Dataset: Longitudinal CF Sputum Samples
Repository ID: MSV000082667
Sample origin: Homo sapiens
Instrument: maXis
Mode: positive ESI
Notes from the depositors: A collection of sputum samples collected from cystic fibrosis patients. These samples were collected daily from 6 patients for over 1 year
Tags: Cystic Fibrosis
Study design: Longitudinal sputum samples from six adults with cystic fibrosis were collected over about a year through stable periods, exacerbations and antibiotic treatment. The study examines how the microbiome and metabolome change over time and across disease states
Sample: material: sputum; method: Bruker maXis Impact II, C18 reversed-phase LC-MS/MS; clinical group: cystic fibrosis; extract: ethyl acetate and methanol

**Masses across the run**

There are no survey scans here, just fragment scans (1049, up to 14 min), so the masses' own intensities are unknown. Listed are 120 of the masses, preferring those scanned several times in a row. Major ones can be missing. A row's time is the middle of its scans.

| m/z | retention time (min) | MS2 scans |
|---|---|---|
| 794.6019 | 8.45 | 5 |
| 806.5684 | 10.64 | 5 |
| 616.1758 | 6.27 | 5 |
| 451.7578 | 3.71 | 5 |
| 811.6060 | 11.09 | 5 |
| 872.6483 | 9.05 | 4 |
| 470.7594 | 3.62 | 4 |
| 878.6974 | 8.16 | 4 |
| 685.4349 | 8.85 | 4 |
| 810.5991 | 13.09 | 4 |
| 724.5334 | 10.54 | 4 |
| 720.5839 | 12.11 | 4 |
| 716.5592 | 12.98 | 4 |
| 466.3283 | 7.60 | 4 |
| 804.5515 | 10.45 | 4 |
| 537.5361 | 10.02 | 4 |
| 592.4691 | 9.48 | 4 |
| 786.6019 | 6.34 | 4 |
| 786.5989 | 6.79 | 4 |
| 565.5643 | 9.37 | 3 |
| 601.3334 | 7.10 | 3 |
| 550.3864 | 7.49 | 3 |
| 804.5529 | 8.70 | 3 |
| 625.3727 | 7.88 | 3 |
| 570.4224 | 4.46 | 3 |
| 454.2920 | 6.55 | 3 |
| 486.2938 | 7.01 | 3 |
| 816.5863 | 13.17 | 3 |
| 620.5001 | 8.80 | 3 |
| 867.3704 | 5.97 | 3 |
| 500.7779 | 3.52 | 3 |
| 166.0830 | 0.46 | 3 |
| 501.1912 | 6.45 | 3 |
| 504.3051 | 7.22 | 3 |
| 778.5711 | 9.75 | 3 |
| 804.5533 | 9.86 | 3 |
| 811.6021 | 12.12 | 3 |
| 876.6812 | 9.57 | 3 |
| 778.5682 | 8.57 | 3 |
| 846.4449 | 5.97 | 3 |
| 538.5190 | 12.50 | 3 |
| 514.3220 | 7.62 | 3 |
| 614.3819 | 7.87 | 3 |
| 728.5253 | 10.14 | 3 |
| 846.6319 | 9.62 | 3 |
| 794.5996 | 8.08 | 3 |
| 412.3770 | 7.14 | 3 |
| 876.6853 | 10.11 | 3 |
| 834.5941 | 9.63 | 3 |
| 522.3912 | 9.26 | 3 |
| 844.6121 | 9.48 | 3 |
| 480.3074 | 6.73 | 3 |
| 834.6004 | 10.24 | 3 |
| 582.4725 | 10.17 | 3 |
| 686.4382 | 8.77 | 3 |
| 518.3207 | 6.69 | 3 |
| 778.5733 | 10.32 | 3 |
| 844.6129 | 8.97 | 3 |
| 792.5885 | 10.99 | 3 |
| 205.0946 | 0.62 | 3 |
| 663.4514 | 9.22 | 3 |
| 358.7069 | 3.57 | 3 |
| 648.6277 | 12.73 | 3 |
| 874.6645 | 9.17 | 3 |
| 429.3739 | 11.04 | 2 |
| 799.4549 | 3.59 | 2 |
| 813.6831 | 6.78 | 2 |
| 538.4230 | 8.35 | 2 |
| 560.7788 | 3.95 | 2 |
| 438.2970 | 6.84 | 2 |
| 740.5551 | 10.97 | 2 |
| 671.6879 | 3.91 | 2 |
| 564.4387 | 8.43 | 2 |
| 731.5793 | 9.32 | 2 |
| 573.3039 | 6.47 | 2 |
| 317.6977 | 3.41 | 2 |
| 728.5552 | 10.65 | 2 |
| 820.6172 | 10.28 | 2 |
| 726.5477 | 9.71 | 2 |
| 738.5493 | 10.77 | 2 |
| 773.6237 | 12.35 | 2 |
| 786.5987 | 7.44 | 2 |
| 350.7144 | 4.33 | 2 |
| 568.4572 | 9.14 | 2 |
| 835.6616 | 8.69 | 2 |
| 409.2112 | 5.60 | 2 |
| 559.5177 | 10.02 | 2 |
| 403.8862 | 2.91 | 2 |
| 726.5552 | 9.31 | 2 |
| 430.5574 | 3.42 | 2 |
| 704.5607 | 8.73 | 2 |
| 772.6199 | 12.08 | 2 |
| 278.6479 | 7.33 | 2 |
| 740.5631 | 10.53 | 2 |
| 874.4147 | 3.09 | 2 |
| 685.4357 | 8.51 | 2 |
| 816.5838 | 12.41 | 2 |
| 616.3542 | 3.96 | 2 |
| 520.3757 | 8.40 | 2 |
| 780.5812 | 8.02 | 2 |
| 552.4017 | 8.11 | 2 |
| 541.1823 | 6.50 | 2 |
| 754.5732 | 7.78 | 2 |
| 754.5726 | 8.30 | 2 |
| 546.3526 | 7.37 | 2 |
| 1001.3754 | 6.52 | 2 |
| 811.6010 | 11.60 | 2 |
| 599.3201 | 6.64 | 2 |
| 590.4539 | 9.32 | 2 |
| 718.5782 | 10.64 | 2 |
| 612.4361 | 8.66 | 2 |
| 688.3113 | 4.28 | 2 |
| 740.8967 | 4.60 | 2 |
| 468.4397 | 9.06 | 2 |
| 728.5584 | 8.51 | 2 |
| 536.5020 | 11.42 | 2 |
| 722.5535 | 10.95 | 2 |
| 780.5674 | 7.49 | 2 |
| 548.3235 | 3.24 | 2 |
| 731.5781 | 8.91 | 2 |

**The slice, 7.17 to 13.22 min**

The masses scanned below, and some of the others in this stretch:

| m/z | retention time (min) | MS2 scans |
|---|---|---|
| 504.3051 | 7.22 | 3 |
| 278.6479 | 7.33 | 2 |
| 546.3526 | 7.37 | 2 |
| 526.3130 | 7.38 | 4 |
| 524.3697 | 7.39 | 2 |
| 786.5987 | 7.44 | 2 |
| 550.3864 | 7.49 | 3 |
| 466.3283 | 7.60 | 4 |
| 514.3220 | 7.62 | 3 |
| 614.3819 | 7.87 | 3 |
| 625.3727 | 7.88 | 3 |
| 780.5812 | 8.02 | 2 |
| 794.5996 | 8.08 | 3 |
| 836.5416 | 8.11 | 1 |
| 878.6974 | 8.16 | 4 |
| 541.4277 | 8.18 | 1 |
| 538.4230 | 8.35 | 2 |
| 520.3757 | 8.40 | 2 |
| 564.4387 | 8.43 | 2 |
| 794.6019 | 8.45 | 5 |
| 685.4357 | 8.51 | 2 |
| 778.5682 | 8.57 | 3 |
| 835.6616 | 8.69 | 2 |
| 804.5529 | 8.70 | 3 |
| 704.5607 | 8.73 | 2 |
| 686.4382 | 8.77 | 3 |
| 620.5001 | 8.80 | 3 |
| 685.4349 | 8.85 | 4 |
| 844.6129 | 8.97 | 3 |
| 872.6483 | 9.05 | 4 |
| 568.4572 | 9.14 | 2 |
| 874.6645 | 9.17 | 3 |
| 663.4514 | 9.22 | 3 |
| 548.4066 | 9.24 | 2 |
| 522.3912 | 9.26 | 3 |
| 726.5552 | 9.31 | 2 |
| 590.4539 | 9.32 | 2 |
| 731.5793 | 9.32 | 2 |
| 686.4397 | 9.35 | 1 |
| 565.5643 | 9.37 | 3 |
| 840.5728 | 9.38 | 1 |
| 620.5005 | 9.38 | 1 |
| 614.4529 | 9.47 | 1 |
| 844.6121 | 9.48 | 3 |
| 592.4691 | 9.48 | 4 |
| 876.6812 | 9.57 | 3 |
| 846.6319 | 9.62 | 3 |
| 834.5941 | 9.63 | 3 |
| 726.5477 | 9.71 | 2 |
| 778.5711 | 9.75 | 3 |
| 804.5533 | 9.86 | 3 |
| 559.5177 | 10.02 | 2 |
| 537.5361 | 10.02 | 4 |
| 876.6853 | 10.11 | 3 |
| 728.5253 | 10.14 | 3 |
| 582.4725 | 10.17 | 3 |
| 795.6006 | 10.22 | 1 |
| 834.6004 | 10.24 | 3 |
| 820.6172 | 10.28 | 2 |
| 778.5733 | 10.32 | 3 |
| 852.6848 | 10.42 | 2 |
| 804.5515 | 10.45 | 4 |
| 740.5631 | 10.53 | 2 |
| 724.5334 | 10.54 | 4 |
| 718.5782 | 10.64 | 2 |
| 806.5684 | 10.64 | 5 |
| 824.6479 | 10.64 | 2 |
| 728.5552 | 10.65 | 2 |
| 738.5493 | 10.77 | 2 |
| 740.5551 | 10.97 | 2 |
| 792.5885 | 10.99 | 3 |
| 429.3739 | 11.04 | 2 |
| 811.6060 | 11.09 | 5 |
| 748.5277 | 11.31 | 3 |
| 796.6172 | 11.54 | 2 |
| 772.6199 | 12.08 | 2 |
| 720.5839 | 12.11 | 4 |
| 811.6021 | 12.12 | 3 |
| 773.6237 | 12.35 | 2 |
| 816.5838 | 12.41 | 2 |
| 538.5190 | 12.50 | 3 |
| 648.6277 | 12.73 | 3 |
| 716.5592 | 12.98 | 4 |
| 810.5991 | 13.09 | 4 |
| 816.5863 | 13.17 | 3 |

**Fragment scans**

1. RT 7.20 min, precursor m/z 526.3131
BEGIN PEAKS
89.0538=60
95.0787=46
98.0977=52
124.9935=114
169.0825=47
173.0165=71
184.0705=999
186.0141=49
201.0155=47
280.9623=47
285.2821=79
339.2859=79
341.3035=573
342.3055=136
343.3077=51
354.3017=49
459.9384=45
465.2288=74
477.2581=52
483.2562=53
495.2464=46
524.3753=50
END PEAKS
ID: Ion formula probably C24H49NO9P+.

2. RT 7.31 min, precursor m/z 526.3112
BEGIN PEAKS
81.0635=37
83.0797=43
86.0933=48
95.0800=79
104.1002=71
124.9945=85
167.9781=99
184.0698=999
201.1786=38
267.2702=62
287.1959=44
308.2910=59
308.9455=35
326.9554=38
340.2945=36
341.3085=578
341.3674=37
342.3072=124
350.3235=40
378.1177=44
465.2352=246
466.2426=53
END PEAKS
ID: Ion formula C24H49NO9P+; adduct and structure open. A better scan would help confirm this.

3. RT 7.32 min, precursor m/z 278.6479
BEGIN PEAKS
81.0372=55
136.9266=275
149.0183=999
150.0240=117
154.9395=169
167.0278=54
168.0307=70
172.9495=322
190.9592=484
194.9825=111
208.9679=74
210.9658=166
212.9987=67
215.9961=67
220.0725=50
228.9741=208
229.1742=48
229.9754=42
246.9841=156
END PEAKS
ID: Likely inorganic or metal-containing ion. A better scan would help confirm this. Confidence 0.78.

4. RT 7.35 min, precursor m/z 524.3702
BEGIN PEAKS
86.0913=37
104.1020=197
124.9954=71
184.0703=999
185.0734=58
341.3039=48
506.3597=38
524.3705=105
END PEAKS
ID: Ion formula C26H55NO7P+; adduct and structure open. A better scan would help confirm this.

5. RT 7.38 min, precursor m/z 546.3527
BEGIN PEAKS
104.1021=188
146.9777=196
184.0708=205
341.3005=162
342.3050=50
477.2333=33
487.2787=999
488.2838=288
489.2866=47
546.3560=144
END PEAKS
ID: Likely the lipid LPC 18:0 (C26H54NO7P, [M+Na]+). Confidence 0.86.
Peak formulas, by exact mass:
  487.2787 C23H45NaO7P+
  546.3560 precursor

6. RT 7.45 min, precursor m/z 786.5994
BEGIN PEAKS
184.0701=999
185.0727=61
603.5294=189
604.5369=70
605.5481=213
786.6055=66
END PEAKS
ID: Ion formula probably C44H85NO8P+. This ion alone may not settle the call.

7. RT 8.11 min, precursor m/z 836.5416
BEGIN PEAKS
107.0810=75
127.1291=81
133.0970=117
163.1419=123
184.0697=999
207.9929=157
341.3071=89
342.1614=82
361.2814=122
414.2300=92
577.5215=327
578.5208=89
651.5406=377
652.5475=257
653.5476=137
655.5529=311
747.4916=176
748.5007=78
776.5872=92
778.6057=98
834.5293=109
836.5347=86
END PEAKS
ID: Ion formula probably C46H79NO10P+.

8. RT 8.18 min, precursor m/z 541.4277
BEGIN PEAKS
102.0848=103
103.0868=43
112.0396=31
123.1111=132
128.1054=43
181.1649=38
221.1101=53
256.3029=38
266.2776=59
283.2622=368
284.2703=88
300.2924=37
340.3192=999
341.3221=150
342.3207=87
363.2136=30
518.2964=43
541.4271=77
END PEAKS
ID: Ion formula probably C31H58NO6+. The selected precursor is its M+1 isotope peak. Confidence 0.66.

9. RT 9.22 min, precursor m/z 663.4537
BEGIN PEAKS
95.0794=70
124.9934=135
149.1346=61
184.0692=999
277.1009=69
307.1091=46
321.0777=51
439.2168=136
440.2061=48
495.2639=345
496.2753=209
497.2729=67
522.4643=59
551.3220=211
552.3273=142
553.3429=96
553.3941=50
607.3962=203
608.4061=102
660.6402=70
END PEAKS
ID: Ion formula C42H64O4P+; adduct and structure open. A better scan would help confirm this. Much of the strong signal is not assigned to this ion.

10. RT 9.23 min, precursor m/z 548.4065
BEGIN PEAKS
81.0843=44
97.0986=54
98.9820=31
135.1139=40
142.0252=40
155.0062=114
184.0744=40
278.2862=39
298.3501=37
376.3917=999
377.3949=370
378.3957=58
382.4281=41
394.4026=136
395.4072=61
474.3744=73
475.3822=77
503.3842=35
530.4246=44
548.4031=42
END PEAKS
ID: A weak lead: LPE O-24:2, C29H58NO6P, [M+H]+. This spectrum alone may not be enough to confirm it. Confidence 0.56.
Peak formulas, by exact mass:
  142.0252 C2H9NO4P+
  376.3917 C26H50N+
  394.4026 C26H52NO+
  548.4031 precursor

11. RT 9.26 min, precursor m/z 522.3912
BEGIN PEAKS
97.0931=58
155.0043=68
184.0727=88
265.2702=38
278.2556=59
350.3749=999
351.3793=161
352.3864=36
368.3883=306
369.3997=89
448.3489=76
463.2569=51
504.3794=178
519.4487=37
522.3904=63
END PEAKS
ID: Ion formula C27H57NO6P+; adduct and structure open. A better scan would help confirm this.

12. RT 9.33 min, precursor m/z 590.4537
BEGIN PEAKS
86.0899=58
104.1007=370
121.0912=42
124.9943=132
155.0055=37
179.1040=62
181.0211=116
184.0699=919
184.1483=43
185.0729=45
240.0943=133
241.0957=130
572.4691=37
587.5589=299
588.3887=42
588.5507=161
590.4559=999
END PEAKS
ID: Ion formula probably C32H65NO6P+. A better scan would help confirm this. Much of the strong signal is not assigned to this ion.

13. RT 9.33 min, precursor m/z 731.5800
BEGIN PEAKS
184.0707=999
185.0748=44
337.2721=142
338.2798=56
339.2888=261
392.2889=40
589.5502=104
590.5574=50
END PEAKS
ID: Ion formula probably C39H80N4O6P+. This ion alone may not settle the call. Confidence 0.60.
Peak formulas, by exact mass:
  338.2798 C19H36N3O2+
  339.2888 C21H39O3+

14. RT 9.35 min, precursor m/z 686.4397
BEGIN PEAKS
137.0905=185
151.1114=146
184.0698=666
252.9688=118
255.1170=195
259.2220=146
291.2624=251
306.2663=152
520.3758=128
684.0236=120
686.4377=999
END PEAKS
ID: Ion formula probably C36H65NO9P+. A better scan would help confirm this.

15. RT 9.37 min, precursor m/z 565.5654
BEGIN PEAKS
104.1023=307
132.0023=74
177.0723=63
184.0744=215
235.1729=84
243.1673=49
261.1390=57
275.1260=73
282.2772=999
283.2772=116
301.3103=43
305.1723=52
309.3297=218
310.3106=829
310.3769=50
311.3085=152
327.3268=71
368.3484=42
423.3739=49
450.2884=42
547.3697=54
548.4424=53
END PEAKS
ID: Ion formula probably C36H73N2O2+.

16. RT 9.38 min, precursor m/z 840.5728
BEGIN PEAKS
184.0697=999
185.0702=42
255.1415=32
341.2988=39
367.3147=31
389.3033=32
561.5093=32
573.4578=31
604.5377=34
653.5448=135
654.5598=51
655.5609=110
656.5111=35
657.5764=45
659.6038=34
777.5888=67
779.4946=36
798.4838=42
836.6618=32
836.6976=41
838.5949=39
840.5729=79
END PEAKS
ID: Ion formula probably C46H83NO10P+.

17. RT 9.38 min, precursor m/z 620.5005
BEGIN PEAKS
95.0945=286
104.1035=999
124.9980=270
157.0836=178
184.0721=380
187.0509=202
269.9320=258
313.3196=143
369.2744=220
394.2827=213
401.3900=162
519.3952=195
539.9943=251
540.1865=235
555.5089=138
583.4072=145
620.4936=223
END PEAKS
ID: Ion formula probably C34H71NO6P+. Much of the strong signal is not assigned to this ion.

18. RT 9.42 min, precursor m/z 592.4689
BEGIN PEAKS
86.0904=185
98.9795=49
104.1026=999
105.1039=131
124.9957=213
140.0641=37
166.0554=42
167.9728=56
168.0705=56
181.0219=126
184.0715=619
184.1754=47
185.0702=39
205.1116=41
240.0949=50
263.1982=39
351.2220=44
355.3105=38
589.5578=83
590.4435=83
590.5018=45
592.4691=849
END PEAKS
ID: Ion formula C32H67NO6P+; adduct and structure open. A better scan would help confirm this.

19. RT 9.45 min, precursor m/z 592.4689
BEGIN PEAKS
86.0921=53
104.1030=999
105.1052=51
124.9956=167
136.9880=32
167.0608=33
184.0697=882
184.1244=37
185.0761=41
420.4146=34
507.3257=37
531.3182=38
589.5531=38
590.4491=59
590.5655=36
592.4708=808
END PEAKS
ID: Ion formula C32H67NO6P+; adduct and structure open. A better scan would help confirm this. Much of the strong signal is not assigned to this ion.

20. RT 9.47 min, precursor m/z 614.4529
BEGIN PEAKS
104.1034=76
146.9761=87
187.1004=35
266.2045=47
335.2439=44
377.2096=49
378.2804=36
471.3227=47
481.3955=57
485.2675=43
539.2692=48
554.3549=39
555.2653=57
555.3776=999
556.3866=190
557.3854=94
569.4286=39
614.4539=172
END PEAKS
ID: A weak lead: LPC O-24:1, C32H66NO6P, [M+Na]+. This ion alone may not settle the call. Confidence 0.69.
Peak formulas, by exact mass:
  555.3776 C29H57NaO6P+
  614.4539 precursor

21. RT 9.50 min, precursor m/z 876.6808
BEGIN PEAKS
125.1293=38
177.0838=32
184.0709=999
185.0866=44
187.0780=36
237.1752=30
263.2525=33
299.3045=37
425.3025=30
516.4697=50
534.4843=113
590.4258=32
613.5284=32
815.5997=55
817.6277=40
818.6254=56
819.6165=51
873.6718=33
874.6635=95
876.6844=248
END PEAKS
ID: Ion formula probably C52H95NO7P+. A better scan would help confirm this.

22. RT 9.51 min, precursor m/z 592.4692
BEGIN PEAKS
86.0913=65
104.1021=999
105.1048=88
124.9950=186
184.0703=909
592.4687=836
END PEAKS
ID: Comes out with scan 20, and together they fit one molecule, C32H66NO6P, as [M+Na]+ there and [M+H]+ here. So this ion is probably C32H67NO6P+.

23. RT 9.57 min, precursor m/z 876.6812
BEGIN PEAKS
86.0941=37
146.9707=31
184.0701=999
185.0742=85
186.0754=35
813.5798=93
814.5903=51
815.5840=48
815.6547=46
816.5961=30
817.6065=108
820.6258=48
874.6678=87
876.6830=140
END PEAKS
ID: Ion formula probably C52H95NO7P+. A better scan would help confirm this.

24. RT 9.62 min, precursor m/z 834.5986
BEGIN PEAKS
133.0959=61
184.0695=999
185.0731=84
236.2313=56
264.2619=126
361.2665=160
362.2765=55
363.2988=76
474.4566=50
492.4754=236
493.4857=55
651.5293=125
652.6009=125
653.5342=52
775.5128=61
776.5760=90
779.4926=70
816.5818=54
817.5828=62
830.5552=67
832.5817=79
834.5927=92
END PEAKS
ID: Ion formula probably C48H85NO8P+.

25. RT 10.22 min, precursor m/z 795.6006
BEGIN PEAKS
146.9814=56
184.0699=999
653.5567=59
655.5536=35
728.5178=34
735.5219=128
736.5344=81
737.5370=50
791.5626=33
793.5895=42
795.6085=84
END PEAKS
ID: Ion formula probably C45H84N2O7P+. This ion alone may not settle the call.

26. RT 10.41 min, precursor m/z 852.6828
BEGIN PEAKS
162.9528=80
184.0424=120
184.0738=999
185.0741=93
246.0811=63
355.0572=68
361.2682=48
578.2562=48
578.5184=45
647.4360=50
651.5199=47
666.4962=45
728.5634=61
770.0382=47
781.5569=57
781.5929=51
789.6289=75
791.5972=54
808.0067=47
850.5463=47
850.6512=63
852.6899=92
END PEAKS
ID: [M+H]+ of PC O-42:4, C50H94NO7P (rule-based lipid annotation). Sum composition; the individual chains are not resolved.

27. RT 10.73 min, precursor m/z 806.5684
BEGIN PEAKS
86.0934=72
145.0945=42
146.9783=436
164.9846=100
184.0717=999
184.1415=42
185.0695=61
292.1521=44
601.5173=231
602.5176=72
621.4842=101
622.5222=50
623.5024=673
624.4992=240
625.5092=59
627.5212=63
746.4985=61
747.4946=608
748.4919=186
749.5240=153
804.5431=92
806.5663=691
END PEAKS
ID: Ion formula C44H82NNaO8P+; adduct and structure open. Confidence 0.90.
Peak formulas, by exact mass:
  292.1521 C14H23NNaO4+
  601.5173 C39H69O4+
  623.5024 C41H67O4+
  806.5663 precursor

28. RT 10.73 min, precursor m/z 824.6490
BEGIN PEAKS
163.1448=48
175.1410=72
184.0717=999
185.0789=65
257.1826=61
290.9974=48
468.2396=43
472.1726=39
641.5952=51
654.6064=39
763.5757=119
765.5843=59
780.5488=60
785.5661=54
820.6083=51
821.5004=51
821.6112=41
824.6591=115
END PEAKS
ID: [M+H]+ of PC O-40:4, C48H90NO7P (rule-based lipid annotation). Only the total of carbons and double bonds is known.

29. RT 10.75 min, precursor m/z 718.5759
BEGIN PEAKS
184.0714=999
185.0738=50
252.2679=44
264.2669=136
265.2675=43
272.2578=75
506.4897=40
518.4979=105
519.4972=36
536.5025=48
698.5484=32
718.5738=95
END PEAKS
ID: Lipid: PC O-32:1 (C40H80NO7P, [M+H]+). Sum composition; the individual chains are not resolved.
Peak formulas, by exact mass:
  252.2679 C17H34N+
  264.2669 C18H34N+
  272.2578 C16H34NO2+
  536.5025 C34H66NO3+
  718.5738 precursor

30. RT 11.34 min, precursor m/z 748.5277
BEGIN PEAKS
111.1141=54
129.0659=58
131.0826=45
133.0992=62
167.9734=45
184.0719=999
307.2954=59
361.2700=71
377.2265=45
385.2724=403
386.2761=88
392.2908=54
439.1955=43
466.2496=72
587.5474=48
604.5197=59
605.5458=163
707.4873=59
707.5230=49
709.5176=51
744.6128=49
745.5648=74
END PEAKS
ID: Level 4: C43H75NO7P+.
Peak formulas, by exact mass:
  377.2265 C29H29+
  385.2724 C25H37O3+
  392.2908 C20H43NO4P+

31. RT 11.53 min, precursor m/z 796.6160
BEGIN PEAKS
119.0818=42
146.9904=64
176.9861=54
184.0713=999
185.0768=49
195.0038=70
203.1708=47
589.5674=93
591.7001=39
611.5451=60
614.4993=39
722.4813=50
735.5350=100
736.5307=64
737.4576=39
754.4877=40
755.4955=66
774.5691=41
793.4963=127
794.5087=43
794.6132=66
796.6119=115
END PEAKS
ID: Ion formula probably C44H88NNaO7P+. This ion alone may not settle the call.

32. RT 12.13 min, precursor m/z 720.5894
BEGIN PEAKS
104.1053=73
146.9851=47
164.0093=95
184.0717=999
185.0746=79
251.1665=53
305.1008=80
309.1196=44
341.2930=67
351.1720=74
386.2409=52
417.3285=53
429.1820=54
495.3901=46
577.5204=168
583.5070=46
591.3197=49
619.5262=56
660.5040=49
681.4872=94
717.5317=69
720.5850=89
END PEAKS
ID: Ion formula C40H83NO7P+; adduct and structure open. Confidence 0.93. Likely class: Glycerophospholipids.
Peak formulas, by exact mass:
  164.0093 C4H7NO4P+
  583.5070 C39H67O3+
  720.5850 precursor

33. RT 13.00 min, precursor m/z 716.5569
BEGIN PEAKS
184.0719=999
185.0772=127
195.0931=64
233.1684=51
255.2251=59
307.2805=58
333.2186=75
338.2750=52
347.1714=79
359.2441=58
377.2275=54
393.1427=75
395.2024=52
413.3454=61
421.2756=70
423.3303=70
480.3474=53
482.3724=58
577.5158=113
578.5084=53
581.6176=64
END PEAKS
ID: [M+H]+ of PC O-32:2, C40H78NO7P (rule-based lipid annotation).
Peak formulas, by exact mass:
  333.2186 C17H34O4P+
  577.5158 C37H69O4+

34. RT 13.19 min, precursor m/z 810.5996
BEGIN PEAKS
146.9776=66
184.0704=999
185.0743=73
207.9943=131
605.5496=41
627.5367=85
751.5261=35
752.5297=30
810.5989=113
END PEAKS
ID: Ion formula C44H86NNaO8P+; adduct and structure open. Confidence 0.95.
Peak formulas, by exact mass:
  605.5496 C39H73O4+
  810.5989 precursor

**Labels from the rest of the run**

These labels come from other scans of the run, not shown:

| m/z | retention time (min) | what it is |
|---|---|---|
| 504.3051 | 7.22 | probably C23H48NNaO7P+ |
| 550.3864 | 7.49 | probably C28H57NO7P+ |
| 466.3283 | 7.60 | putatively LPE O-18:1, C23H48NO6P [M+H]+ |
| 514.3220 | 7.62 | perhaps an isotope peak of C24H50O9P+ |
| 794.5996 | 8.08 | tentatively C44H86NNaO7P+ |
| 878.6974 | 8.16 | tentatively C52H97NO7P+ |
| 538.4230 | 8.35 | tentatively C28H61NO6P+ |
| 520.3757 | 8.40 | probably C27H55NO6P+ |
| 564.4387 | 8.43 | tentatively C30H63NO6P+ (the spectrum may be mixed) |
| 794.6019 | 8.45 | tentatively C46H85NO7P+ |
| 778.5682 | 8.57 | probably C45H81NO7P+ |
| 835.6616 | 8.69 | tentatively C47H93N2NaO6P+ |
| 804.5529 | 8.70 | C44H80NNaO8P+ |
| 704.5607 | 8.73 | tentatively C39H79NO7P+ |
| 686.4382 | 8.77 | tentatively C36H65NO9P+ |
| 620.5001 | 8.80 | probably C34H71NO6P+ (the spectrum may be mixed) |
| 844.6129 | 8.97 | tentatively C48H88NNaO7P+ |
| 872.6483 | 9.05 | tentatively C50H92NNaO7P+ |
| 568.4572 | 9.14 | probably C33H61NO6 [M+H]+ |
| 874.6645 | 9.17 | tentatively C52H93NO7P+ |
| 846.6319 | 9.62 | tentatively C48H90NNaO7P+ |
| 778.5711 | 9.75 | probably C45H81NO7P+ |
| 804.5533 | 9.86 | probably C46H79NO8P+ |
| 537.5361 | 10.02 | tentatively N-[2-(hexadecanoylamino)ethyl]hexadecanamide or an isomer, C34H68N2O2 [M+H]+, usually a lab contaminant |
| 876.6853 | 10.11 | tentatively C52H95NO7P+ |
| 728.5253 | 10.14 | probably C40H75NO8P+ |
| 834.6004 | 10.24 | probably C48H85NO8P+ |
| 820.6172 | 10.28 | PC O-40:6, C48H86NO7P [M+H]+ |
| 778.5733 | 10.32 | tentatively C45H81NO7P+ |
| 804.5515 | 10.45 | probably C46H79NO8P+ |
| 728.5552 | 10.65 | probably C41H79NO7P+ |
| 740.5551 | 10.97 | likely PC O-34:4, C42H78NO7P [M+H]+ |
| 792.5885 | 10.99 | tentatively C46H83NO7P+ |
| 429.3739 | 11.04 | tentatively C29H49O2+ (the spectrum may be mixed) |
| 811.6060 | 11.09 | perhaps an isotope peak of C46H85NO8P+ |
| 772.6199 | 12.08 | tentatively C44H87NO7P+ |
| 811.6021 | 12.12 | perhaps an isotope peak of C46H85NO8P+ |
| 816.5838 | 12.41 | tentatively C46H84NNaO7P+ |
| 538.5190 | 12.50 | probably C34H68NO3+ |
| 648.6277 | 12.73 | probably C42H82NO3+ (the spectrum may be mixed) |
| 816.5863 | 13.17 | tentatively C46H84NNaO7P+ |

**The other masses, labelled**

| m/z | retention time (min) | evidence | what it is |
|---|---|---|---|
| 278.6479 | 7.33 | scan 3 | probably an inorganic or metal-containing ion |
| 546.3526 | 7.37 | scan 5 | likely LPC 18:0, C26H54NO7P [M+Na]+ |
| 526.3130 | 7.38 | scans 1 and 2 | tentatively C24H49NO9P+ |
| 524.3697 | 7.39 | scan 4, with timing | probably [M+H]+ of the molecule that gives 546.3526 (likely LPC 18:0) |
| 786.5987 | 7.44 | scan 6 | tentatively C44H85NO8P+ |
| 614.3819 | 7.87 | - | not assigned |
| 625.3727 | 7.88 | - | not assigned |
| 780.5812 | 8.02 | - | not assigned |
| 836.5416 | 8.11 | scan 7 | tentatively C46H79NO10P+ |
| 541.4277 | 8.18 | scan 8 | perhaps an isotope peak of C31H58NO6+ |
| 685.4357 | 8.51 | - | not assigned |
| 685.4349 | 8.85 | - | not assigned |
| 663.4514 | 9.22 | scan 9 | probably C42H64O4P+ (the spectrum may be mixed) |
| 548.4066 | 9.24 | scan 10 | tentatively LPE O-24:2, C29H58NO6P [M+H]+ |
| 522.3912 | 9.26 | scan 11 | probably C27H57NO6P+ |
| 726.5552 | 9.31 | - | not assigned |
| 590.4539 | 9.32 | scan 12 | tentatively C32H65NO6P+ (the spectrum may be mixed) |
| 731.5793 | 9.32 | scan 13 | tentatively C39H80N4O6P+ |
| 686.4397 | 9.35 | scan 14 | tentatively C36H65NO9P+ |
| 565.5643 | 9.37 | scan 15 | tentatively C36H73N2O2+ |
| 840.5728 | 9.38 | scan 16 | tentatively C46H83NO10P+ |
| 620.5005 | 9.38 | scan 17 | tentatively C34H71NO6P+ (the spectrum may be mixed) |
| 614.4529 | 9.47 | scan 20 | tentatively LPC O-24:1, C32H66NO6P [M+Na]+ |
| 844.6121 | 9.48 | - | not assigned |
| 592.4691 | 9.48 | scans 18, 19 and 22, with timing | probably [M+H]+ of the molecule that gives 614.4529 (tentatively LPC O-24:1) |
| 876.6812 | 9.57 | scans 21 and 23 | tentatively C52H95NO7P+ |
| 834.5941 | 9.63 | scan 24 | tentatively C48H85NO8P+ |
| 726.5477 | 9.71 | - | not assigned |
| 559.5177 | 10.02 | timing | probably [M+Na]+ of the molecule that gives 537.5361 (tentatively N-[2-(hexadecanoylamino)ethyl]hexadecanamide or an isomer), usually a lab contaminant |
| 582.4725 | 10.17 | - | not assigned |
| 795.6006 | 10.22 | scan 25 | tentatively C45H84N2O7P+ |
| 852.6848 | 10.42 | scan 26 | PC O-42:4, C50H94NO7P [M+H]+ |
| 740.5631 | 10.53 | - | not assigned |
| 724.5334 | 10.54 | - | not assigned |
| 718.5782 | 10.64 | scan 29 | PC O-32:1, C40H80NO7P [M+H]+ |
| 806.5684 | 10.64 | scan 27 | C44H82NNaO8P+ |
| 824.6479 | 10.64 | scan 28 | PC O-40:4, C48H90NO7P [M+H]+ |
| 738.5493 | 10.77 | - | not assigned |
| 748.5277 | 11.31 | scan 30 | C43H75NO7P+ |
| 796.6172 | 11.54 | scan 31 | tentatively C44H88NNaO7P+ |
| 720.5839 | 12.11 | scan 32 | C40H83NO7P+ |
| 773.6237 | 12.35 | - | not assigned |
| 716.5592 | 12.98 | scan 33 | PC O-32:2, C40H78NO7P [M+H]+ |
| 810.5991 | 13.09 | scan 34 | C44H86NNaO8P+ |

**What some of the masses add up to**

- At 7.37 min, 2 masses probably come from one molecule, likely LPC 18:0 (C26H54NO7P): 546.3526 [M+Na]+ and 524.3697 [M+H]+.
- At 9.47 min, 2 masses probably come from one molecule, tentatively LPC O-24:1 (C32H66NO6P): 614.4529 [M+Na]+ and 592.4691 [M+H]+.
- At 10.02 min, 2 masses probably come from one molecule, tentatively N-[2-(hexadecanoylamino)ethyl]hexadecanamide or an isomer (C34H68N2O2), usually a lab contaminant: 537.5361 [M+H]+ and 559.5177 [M+Na]+.